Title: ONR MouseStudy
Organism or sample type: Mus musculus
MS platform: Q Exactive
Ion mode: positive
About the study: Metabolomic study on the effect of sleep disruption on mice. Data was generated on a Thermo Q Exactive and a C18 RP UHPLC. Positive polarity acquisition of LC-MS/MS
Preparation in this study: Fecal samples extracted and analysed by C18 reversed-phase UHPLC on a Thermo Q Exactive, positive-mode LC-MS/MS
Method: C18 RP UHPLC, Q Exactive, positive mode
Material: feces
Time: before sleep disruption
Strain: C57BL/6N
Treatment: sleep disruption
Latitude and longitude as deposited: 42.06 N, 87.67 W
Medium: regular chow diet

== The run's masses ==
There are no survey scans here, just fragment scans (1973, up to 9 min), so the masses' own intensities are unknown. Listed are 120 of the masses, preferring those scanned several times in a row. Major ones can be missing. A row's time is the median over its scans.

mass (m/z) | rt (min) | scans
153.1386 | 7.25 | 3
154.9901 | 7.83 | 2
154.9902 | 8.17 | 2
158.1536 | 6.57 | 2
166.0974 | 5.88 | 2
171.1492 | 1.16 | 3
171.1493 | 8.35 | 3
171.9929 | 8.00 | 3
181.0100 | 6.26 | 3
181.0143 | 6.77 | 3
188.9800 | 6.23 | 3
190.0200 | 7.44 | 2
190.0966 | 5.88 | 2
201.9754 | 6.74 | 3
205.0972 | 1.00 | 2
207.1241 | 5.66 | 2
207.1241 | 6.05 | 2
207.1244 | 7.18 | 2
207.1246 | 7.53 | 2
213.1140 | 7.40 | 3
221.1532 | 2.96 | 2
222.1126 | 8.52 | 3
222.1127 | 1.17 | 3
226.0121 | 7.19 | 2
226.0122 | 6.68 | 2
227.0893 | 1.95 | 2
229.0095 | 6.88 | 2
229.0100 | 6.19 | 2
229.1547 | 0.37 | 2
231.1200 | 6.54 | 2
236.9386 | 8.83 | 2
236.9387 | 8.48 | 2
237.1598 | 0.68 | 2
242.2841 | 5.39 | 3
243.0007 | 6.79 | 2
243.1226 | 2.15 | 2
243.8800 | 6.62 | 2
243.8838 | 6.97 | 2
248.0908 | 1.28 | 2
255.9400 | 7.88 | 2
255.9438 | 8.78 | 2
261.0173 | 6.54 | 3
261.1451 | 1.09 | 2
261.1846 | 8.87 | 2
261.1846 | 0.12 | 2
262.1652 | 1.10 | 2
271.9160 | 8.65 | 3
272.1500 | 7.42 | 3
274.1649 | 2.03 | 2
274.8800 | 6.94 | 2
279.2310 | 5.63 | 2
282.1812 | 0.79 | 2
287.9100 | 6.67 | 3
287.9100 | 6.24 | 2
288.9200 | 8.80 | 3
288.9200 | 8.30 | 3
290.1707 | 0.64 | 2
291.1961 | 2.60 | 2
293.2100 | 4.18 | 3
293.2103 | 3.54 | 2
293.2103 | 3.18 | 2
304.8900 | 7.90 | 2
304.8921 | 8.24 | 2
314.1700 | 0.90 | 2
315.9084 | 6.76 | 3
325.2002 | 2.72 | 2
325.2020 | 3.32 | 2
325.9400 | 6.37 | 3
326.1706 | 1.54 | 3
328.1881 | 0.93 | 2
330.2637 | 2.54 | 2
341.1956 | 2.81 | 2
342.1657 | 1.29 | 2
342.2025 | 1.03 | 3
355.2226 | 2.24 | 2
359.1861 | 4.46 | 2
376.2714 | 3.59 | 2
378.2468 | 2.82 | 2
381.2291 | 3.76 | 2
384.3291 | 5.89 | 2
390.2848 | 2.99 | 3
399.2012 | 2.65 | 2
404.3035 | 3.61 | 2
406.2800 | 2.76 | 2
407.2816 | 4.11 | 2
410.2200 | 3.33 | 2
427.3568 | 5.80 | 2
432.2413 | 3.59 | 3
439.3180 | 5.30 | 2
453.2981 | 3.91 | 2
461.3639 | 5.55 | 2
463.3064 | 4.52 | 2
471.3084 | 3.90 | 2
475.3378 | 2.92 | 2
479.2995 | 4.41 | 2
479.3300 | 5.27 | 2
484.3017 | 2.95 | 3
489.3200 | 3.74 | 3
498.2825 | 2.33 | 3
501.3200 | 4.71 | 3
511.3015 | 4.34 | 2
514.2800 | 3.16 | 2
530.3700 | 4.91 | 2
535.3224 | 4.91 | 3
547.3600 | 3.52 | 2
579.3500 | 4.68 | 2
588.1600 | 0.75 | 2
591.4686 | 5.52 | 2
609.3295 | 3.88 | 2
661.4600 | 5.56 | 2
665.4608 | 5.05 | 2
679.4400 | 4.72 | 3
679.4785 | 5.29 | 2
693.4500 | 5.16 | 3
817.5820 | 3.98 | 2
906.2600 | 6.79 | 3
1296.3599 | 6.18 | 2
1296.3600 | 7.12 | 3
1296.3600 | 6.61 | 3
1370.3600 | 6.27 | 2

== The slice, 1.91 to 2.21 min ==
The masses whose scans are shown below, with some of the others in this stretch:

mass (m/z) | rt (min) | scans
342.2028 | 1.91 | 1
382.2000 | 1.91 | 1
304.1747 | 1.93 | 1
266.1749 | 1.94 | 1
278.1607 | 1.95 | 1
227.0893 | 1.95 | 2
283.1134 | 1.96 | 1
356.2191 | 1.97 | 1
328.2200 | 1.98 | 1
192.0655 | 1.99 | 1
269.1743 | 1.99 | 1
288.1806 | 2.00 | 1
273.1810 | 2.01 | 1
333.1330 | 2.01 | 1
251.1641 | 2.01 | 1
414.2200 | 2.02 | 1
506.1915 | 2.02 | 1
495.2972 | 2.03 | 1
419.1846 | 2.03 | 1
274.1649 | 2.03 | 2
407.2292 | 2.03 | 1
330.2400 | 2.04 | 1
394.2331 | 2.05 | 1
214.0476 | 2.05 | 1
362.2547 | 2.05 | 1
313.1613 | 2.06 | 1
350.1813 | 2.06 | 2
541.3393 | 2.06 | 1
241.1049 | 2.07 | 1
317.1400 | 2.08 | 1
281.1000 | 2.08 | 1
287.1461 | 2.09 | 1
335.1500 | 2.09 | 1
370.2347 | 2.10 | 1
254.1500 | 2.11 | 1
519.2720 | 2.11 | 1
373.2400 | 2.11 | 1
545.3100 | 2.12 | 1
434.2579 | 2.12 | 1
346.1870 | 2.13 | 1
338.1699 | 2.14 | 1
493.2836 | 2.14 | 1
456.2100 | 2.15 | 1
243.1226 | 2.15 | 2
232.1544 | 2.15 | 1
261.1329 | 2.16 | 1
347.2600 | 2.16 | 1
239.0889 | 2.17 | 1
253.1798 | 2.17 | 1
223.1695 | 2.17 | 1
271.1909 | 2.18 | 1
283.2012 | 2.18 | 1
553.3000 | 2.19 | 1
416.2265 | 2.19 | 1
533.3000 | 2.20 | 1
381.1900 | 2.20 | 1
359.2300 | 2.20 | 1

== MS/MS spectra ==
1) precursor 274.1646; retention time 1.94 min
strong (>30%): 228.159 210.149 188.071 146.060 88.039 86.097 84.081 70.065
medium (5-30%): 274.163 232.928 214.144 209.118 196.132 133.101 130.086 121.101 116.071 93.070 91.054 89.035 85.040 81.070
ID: Tentative composition C13H24NO5+.
Peak assignments: 70.065: C4H8N+ | 81.070: C6H9+ | 84.081: C5H10N+ | 86.097: C5H12N+ | 88.039: C3H6NO2+ | 91.054: C7H7+ | 93.070: C7H9+ | 116.071: C5H10NO2+ | 130.086: C6H12NO2+ | 146.060: C9H8NO+ | 196.132: C11H18NO2+ (loss of C2H6O3) | 209.118: C12H17O3+ | 210.149: C12H20NO2+ (loss of CH2O2 + H2O) | 214.144: C11H20NO3+ (loss of C2H4O2) | 228.159: C12H22NO3+ (loss of CH2O2) | 274.163: precursor

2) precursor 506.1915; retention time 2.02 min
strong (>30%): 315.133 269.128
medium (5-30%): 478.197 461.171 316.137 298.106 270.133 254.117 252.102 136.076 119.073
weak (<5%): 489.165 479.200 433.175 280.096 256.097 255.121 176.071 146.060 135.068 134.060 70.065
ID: Likely formula C27H27N3O7 ([M+H]+, ion C27H28N3O7+). Likely class: Carboxylic acids and derivatives.
Peak assignments: 119.073: C8H9N+• | 136.076: C8H10NO+ | 146.060: C9H8NO+ | 252.102: C16H14NO2+ | 254.117: C16H16NO2+ | 269.128: C16H17N2O2+ | 298.106: C17H16NO4+ | 315.133: C17H19N2O4+ | 461.171: C26H25N2O6+ (loss of CH3NO) | 478.197: C26H28N3O6+ (loss of CO) | 489.165: C27H25N2O7+ (loss of NH3)
Structure candidates for C27H27N3O7 [M+H]+, most likely first: NC1Cc2ccc(O)c(c2)Oc2ccc(cc2)CC(C(=O)O)NC(=O)C(Cc2ccc(O)cc2)NC1=O (in silico), p=0.14 | NC1Cc2ccc(cc2)Oc2cc(ccc2O)CC(C(=O)O)N=C(O)C(Cc2ccc(O)cc2)N=C1O (in silico), p=0.03 | other, p=0.83

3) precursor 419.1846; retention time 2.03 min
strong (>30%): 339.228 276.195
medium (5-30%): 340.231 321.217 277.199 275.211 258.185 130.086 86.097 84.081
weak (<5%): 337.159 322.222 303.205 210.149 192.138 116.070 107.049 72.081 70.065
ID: Precursor loses SO3 to 339.228. By mass alone: 86.097 C5H12N+, 84.081 C5H10N+. Tentative formulas, best first: C18H31N2O7S+ 0.09. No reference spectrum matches.

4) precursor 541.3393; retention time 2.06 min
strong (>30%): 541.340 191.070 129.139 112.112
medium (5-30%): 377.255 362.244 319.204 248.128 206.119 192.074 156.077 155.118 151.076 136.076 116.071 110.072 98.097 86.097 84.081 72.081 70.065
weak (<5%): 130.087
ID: Likely formula C30H44N4O5 ([M+H]+, ion C30H45N4O5+).
Peak assignments: 70.065: C4H8N+ | 72.081: C4H10N+ | 84.081: C5H10N+ | 86.097: C5H12N+ | 98.097: C6H12N+ | 110.072: C5H8N3+ | 112.112: C7H14N+ | 116.071: C5H10NO2+ | 129.139: C7H17N2+ | 136.076: C8H10NO+ | 151.076: C9H11O2+ | 155.118: C8H15N2O+ | 156.077: C6H10N3O2+ | 191.070: C11H11O3+ | 206.119: C12H16NO2+ | 248.128: C14H18NO3+ | 362.244: C20H32N3O3+ | 377.255: C20H33N4O3+ | 541.340: precursor

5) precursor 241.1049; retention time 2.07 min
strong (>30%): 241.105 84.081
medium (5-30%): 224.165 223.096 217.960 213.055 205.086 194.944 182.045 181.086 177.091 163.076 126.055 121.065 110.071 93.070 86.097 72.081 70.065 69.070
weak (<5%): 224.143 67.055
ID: By mass alone: 93.070 C7H9+, 86.097 C5H12N+, 84.081 C5H10N+, 72.081 C4H10N+, 70.065 C4H8N+, 69.070 C5H9+, 67.055 C5H7+. Possible markers: 86.097 (leucine or isoleucine immonium), 84.081 (lysine or pipecolate immonium), 70.065 (proline immonium). No formula scored well. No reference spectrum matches.

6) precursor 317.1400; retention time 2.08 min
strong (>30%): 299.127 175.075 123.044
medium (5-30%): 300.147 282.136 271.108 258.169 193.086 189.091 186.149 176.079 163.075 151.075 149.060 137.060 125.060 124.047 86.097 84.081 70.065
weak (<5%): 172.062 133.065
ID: Tentative composition C18H21O5+.
Peak assignments: 123.044: C7H7O2+ | 125.060: C7H9O2+ | 133.065: C9H9O+ | 137.060: C8H9O2+ | 149.060: C9H9O2+ | 151.075: C9H11O2+ | 163.075: C10H11O2+ | 175.075: C11H11O2+ | 189.091: C12H13O2+ | 193.086: C11H13O3+ | 299.127: C18H19O4+ (loss of H2O)

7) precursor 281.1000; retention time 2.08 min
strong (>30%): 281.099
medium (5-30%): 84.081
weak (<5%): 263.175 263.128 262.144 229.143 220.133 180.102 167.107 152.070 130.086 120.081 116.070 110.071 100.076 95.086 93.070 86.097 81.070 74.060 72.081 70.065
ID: Tentative composition C10H21N2O3S2+. The call may need more than this one scan.
Peak assignments: 70.065: C4H8N+ | 72.081: C4H10N+ | 74.060: C3H8NO+ | 81.070: C6H9+ | 84.081: C5H10N+ | 86.097: C5H12N+ | 93.070: C7H9+ | 95.086: C7H11+ | 100.076: C5H10NO+ | 116.070: C5H10NO2+ | 120.081: C8H10N+ | 130.086: C6H12NO2+ | 152.070: C8H10NO2+ | 167.107: C10H15O2+ | 180.102: C10H14NO2+ | 281.099: precursor
Structure candidates for C10H20N2O3S2 [M+H]+, most likely first: H-met-met-oh, CSCCC(N)C(=O)NC(CCSC)C(=O)O, p=0.41 | other, p=0.59

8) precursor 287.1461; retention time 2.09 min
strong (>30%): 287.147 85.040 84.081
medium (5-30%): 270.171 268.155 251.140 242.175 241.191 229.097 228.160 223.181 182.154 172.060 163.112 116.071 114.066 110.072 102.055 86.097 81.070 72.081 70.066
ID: By mass alone: 116.071 C5H10NO2+, 102.055 C4H8NO2+, 86.097 C5H12N+, 85.040 C3H5N2O+, 84.081 C5H10N+, 81.070 C6H9+, 72.081 C4H10N+, 70.066 C4H8N+. Possible markers: 86.097 (leucine or isoleucine immonium), 84.081 (lysine or pipecolate immonium), 70.066 (proline immonium). No formula scored well. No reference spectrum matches.

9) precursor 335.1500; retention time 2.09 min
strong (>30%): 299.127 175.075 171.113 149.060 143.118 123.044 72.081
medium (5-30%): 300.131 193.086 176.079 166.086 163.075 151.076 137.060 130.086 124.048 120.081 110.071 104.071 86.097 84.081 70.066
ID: By mass alone: 120.081 C8H10N+, 104.071 C4H10NO2+, 86.097 C5H12N+, 84.081 C5H10N+, 72.081 C4H10N+, 70.066 C4H8N+. Possible markers: 120.081 (phenylalanine immonium), 86.097 (leucine or isoleucine immonium), 84.081 (lysine or pipecolate immonium). Tentative formulas, best first: C19H19N4O2+ 0.30. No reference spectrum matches.

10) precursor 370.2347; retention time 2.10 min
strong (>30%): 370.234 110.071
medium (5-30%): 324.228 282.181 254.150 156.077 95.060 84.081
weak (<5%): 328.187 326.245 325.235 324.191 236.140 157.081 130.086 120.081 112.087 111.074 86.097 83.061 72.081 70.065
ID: Tentative composition C18H32N3O5+.
Peak assignments: 70.065: C4H8N+ | 72.081: C4H10N+ | 84.081: C5H10N+ | 86.097: C5H12N+ | 95.060: C5H7N2+ | 110.071: C5H8N3+ | 112.087: C5H10N3+ | 120.081: C8H10N+ | 156.077: C6H10N3O2+ | 236.140: C12H18N3O2+ | 254.150: C12H20N3O3+ | 282.181: C14H24N3O3+ (loss of C4H8O2) | 324.228: C17H30N3O3+ (loss of CH2O2) | 370.234: precursor

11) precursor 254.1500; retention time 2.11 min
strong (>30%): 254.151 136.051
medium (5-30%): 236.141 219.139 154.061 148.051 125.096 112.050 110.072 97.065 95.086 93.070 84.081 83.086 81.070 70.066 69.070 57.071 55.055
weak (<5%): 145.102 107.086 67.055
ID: Tentative composition C12H20N3O3+. This scan alone may not settle the call.
Peak assignments: 55.055: C4H7+ | 57.071: C4H9+ | 67.055: C5H7+ | 69.070: C5H9+ | 70.066: C4H8N+ | 81.070: C6H9+ | 83.086: C6H11+ | 84.081: C5H10N+ | 93.070: C7H9+ | 95.086: C7H11+ | 97.065: C6H9O+ | 107.086: C8H11+ | 110.072: C5H8N3+ | 112.050: C4H6N3O+ | 125.096: C8H13O+ | 136.051: C6H6N3O+ | 145.102: C11H13+ | 148.051: C9H8O2+• | 154.061: C6H8N3O2+ | 236.141: C12H18N3O2+ (loss of H2O) | 254.151: precursor

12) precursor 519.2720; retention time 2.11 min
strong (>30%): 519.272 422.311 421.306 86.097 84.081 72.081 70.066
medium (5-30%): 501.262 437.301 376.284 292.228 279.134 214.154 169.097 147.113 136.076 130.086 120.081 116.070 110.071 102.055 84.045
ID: Precursor loses H2O to 501.262. By mass alone: 147.113 C6H15N2O2+, 136.076 C8H10NO+, 120.081 C8H10N+, 116.070 C5H10NO2+, 102.055 C4H8NO2+, 86.097 C5H12N+, 84.081 C5H10N+, 84.045 C4H6NO+, 72.081 C4H10N+, 70.066 C4H8N+. Possible markers: 120.081 (phenylalanine immonium), 86.097 (leucine or isoleucine immonium), 84.081 (lysine or pipecolate immonium). No formula scored well. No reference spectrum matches.

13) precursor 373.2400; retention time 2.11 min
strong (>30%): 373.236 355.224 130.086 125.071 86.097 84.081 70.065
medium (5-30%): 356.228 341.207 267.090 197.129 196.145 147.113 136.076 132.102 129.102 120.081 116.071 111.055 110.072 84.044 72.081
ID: By mass alone: 147.113 C6H15N2O2+, 120.081 C8H10N+, 116.071 C5H10NO2+, 111.055 C5H7N2O+, 86.097 C5H12N+, 84.081 C5H10N+, 84.044 C4H6NO+, 72.081 C4H10N+, 70.065 C4H8N+. Possible markers: 120.081 (phenylalanine immonium), 86.097 (leucine or isoleucine immonium), 84.081 (lysine or pipecolate immonium). No formula scored well. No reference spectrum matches.

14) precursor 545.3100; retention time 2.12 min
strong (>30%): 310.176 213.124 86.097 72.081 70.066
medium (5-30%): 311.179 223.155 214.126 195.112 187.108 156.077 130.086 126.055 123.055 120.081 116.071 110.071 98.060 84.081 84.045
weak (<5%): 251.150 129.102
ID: Tentative composition C27H41N6O6+.
Peak assignments: 70.066: C4H8N+ | 72.081: C4H10N+ | 84.045: C4H6NO+ | 84.081: C5H10N+ | 86.097: C5H12N+ | 98.060: C5H8NO+ | 110.071: C5H8N3+ | 116.071: C5H10NO2+ | 120.081: C8H10N+ | 123.055: C6H7N2O+ | 126.055: C6H8NO2+ | 129.102: C6H13N2O+ | 130.086: C6H12NO2+ | 156.077: C6H10N3O2+ | 187.108: C8H15N2O3+ | 195.112: C10H15N2O2+ | 213.124: C10H17N2O3+ | 310.176: C15H24N3O4+

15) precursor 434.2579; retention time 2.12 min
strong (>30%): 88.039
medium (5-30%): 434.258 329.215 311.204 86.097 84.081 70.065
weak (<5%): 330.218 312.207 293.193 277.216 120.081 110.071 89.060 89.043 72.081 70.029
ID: By mass alone: 88.039 C3H6NO2+, 86.097 C5H12N+, 84.081 C5H10N+, 70.065 C4H8N+. Tentative formulas, best first: C21H40NO6S+ 0.16. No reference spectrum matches.

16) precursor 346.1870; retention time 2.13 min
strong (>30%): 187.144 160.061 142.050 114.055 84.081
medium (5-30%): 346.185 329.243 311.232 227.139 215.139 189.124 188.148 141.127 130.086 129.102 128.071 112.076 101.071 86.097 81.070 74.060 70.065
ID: By mass alone: 142.050 C6H8NO3+, 114.055 C5H8NO2+, 101.071 C4H9N2O+, 86.097 C5H12N+, 84.081 C5H10N+, 81.070 C6H9+, 74.060 C3H8NO+, 70.065 C4H8N+. Possible markers: 86.097 (leucine or isoleucine immonium), 84.081 (lysine or pipecolate immonium). No formula scored well. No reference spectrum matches.

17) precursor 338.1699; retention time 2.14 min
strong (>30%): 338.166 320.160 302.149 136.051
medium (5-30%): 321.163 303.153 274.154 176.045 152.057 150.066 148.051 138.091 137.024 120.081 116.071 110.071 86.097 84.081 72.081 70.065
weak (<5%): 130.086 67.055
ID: Composition C16H24N3O5+; not identified further.
Peak assignments: 67.055: C5H7+ | 70.065: C4H8N+ | 72.081: C4H10N+ | 84.081: C5H10N+ | 86.097: C5H12N+ | 110.071: C5H8N3+ | 116.071: C5H10NO2+ | 120.081: C8H10N+ | 130.086: C6H12NO2+ | 136.051: C6H6N3O+ | 137.024: C7H5O3+ | 138.091: C8H12NO+ | 148.051: C7H6N3O+ | 150.066: C7H8N3O+ | 176.045: C8H6N3O2+ | 274.154: C15H20N3O2+ (loss of CH2O2 + H2O) | 302.149: C16H20N3O3+ (loss of 2 H2O) | 320.160: C16H22N3O4+ (loss of H2O)

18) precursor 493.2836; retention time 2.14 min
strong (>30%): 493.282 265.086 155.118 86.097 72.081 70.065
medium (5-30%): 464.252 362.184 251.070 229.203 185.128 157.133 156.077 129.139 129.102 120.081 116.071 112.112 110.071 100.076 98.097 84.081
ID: Tentative composition C28H37N4O4+.
Peak assignments: 70.065: C4H8N+ | 72.081: C4H10N+ | 84.081: C5H10N+ | 86.097: C5H12N+ | 98.097: C6H12N+ | 100.076: C5H10NO+ | 110.071: C5H8N3+ | 112.112: C7H14N+ | 116.071: C5H10NO2+ | 120.081: C8H10N+ | 129.102: C6H13N2O+ | 129.139: C7H17N2+ | 155.118: C8H15N2O+ | 156.077: C6H10N3O2+ | 157.133: C8H17N2O+ | 185.128: C9H17N2O2+ | 229.203: C11H25N4O+ | 251.070: C16H11O3+ | 265.086: C17H13O3+ | 362.184: C22H24N3O2+ | 464.252: C27H34N3O4+ (loss of CH3N) | 493.282: precursor
Structure candidates for C28H36N4O4 [M+H]+, most likely first: O=C1C2c3cc(ccc3OC2c2ccc(O)cc2)C2CC(O)=NCCCN1CCCCNCCCN2, p=0.21 | other, p=0.79

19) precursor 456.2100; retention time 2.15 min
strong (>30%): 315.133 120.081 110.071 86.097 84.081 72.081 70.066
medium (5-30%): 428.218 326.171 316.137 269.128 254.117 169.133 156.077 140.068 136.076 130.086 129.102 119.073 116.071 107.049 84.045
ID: Tentatively Renieramide, CC(C)CC1NC(=O)C(N)Cc2ccc(O)c(c2)Oc2ccc(cc2)CC(C(=O)O)NC1=O or a related isomer (C24H29N3O6, [M+H]+). Likely class: Carboxylic acids and derivatives.
Peak assignments: 70.066: C4H8N+ | 72.081: C4H10N+ | 84.045: C4H6NO+ | 84.081: C5H10N+ | 86.097: C5H12N+ | 107.049: C7H7O+ | 110.071: C5H8N3+ | 116.071: C5H10NO2+ | 119.073: C8H9N+• | 120.081: C8H10N+ | 129.102: C6H13N2O+ | 130.086: C6H12NO2+ | 136.076: C8H10NO+ | 156.077: C6H10N3O2+ | 169.133: C9H17N2O+ | 254.117: C16H16NO2+ | 269.128: C16H17N2O2+ | 315.133: C17H19N2O4+ | 326.171: C15H24N3O5+ | 428.218: C23H30N3O5+ (loss of CO)
Structure candidates for C24H29N3O6 [M+H]+, most likely first: Renieramide, CC(C)CC1NC(=O)C(N)Cc2ccc(O)c(c2)Oc2ccc(cc2)CC(C(=O)O)NC1=O, p=0.41 | CCC(C)C1NC(=O)C(N)Cc2ccc(O)c(c2)Oc2ccc(cc2)CC(C(=O)O)NC1=O (in silico), p=0.03 | other, p=0.56

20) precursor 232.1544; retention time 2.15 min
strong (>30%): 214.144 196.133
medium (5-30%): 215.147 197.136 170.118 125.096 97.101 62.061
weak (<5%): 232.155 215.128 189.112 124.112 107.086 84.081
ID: Composition C11H22NO4+; not identified further.
Peak assignments: 62.061: C2H8NO+ | 97.101: C7H13+ | 124.112: C8H14N+ | 125.096: C8H13O+ | 170.118: C9H16NO2+ (loss of C2H6O2) | 196.133: C11H18NO2+ (loss of 2 H2O) | 214.144: C11H20NO3+ (loss of H2O) | 232.155: precursor

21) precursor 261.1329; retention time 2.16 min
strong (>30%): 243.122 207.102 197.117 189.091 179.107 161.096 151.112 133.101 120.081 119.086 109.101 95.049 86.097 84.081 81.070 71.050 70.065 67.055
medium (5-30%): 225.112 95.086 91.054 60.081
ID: Precursor loses H2O to 243.122, 3 H2O to 207.102, CH2O2 + H2O to 197.117, C6H12O6 to 81.070. By mass alone: 120.081 C8H10N+, 109.101 C8H13+, 95.086 C7H11+, 86.097 C5H12N+, 84.081 C5H10N+, 81.070 C6H9+, 71.050 C4H7O+, 70.065 C4H8N+, 67.055 C5H7+, 60.081 C3H10N+. Possible markers: 120.081 (phenylalanine immonium), 86.097 (leucine or isoleucine immonium), 84.081 (lysine or pipecolate immonium). No formula scored well. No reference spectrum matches.

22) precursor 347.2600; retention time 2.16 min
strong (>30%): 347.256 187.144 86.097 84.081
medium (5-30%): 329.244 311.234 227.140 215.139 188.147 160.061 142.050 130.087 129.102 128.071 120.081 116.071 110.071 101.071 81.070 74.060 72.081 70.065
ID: By mass alone: 142.050 C6H8NO3+, 130.087 C6H12NO2+, 120.081 C8H10N+, 116.071 C5H10NO2+, 101.071 C4H9N2O+, 86.097 C5H12N+, 84.081 C5H10N+, 81.070 C6H9+, 74.060 C3H8NO+, 72.081 C4H10N+, 70.065 C4H8N+. Possible markers: 86.097 (leucine or isoleucine immonium), 84.081 (lysine or pipecolate immonium), 70.065 (proline immonium). No formula scored well. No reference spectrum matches.

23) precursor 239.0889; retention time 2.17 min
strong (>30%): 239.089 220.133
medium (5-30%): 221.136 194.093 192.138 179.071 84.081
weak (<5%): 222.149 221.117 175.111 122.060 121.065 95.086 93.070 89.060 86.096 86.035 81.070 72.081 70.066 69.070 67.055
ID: By mass alone: 84.081 C5H10N+, 70.066 C4H8N+. No formula scored well. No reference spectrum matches.

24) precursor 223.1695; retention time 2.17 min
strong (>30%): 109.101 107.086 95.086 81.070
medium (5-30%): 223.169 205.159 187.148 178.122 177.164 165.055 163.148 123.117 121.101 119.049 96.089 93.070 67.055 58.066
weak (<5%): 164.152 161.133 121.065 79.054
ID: Likely formula C14H22O2 ([M+H]+, ion C14H23O2+).
Peak assignments: 67.055: C5H7+ | 79.054: C6H7+ | 81.070: C6H9+ | 93.070: C7H9+ | 95.086: C7H11+ | 107.086: C8H11+ | 109.101: C8H13+ | 119.049: C8H7O+ | 121.065: C8H9O+ | 123.117: C9H15+ | 161.133: C12H17+ (loss of C2H6O2) | 163.148: C12H19+ (loss of C2H4O2) | 177.164: C13H21+ (loss of CH2O2) | 187.148: C14H19+ (loss of 2 H2O) | 205.159: C14H21O+ (loss of H2O) | 223.169: precursor

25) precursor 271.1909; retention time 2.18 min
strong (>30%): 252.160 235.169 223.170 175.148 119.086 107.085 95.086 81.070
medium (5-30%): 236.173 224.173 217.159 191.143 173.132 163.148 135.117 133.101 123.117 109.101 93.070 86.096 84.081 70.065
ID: Precursor loses 2 H2O to 235.169, 3 H2O to 217.159. By mass alone: 163.148 C12H19+, 135.117 C10H15+, 123.117 C9H15+, 109.101 C8H13+, 107.085 C8H11+, 95.086 C7H11+, 93.070 C7H9+, 86.096 C5H12N+, 84.081 C5H10N+, 81.070 C6H9+, 70.065 C4H8N+. Possible markers: 86.096 (leucine or isoleucine immonium), 84.081 (lysine or pipecolate immonium). No formula scored well. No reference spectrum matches.

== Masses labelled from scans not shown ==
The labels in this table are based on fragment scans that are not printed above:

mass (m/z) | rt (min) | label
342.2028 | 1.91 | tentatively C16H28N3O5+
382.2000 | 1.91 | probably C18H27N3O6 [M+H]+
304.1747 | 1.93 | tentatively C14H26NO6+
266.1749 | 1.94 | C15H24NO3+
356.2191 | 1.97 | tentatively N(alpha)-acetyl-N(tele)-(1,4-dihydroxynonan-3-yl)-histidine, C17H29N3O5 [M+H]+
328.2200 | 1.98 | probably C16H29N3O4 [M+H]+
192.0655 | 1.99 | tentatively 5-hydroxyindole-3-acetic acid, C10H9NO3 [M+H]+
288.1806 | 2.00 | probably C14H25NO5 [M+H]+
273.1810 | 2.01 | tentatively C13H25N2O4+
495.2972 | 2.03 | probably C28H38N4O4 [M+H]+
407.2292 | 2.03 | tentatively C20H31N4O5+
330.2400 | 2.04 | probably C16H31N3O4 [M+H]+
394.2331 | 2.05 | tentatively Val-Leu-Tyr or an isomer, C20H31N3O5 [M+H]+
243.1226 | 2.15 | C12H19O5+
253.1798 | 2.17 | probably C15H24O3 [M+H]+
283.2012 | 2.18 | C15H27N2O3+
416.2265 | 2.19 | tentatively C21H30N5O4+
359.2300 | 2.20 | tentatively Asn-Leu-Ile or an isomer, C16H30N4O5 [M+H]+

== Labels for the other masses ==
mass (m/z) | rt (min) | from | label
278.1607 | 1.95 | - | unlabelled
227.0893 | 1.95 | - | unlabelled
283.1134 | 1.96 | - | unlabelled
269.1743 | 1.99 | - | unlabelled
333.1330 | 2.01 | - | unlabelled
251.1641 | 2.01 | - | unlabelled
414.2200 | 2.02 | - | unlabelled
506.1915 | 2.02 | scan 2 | probably C27H27N3O7 [M+H]+
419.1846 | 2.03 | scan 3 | unlabelled
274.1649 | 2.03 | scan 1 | tentatively C13H24NO5+
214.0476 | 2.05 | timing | probably [M+Na]+ of the molecule that gives 192.0655 (tentatively 5-hydroxyindole-3-acetic acid)
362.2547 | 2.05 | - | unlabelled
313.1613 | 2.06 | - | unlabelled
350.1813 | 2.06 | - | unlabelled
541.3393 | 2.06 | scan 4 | probably C30H44N4O5 [M+H]+
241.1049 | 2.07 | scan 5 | unlabelled
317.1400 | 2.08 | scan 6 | tentatively C18H21O5+
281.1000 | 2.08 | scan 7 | tentatively C10H21N2O3S2+
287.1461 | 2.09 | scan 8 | unlabelled
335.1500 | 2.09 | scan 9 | unlabelled
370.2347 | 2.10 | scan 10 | tentatively C18H32N3O5+
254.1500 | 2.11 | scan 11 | tentatively C12H20N3O3+
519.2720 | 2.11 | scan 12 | unlabelled
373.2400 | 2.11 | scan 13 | unlabelled
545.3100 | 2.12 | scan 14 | tentatively C27H41N6O6+
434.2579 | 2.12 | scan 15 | unlabelled
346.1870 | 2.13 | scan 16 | unlabelled
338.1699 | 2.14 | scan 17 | C16H24N3O5+
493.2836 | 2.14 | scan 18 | tentatively C28H37N4O4+
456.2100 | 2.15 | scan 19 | tentatively Renieramide or an isomer, C24H29N3O6 [M+H]+
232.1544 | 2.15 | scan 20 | C11H22NO4+
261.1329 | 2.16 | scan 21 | unlabelled
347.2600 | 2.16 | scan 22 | unlabelled
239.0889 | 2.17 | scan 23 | unlabelled
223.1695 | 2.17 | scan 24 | probably C14H22O2 [M+H]+
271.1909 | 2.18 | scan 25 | unlabelled
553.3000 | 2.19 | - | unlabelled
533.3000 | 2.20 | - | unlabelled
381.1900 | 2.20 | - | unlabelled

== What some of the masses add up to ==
- At 1.99 min, 2 masses probably come from one molecule, tentatively 5-hydroxyindole-3-acetic acid (C10H9NO3): 192.0655 [M+H]+ and 214.0476 [M+Na]+.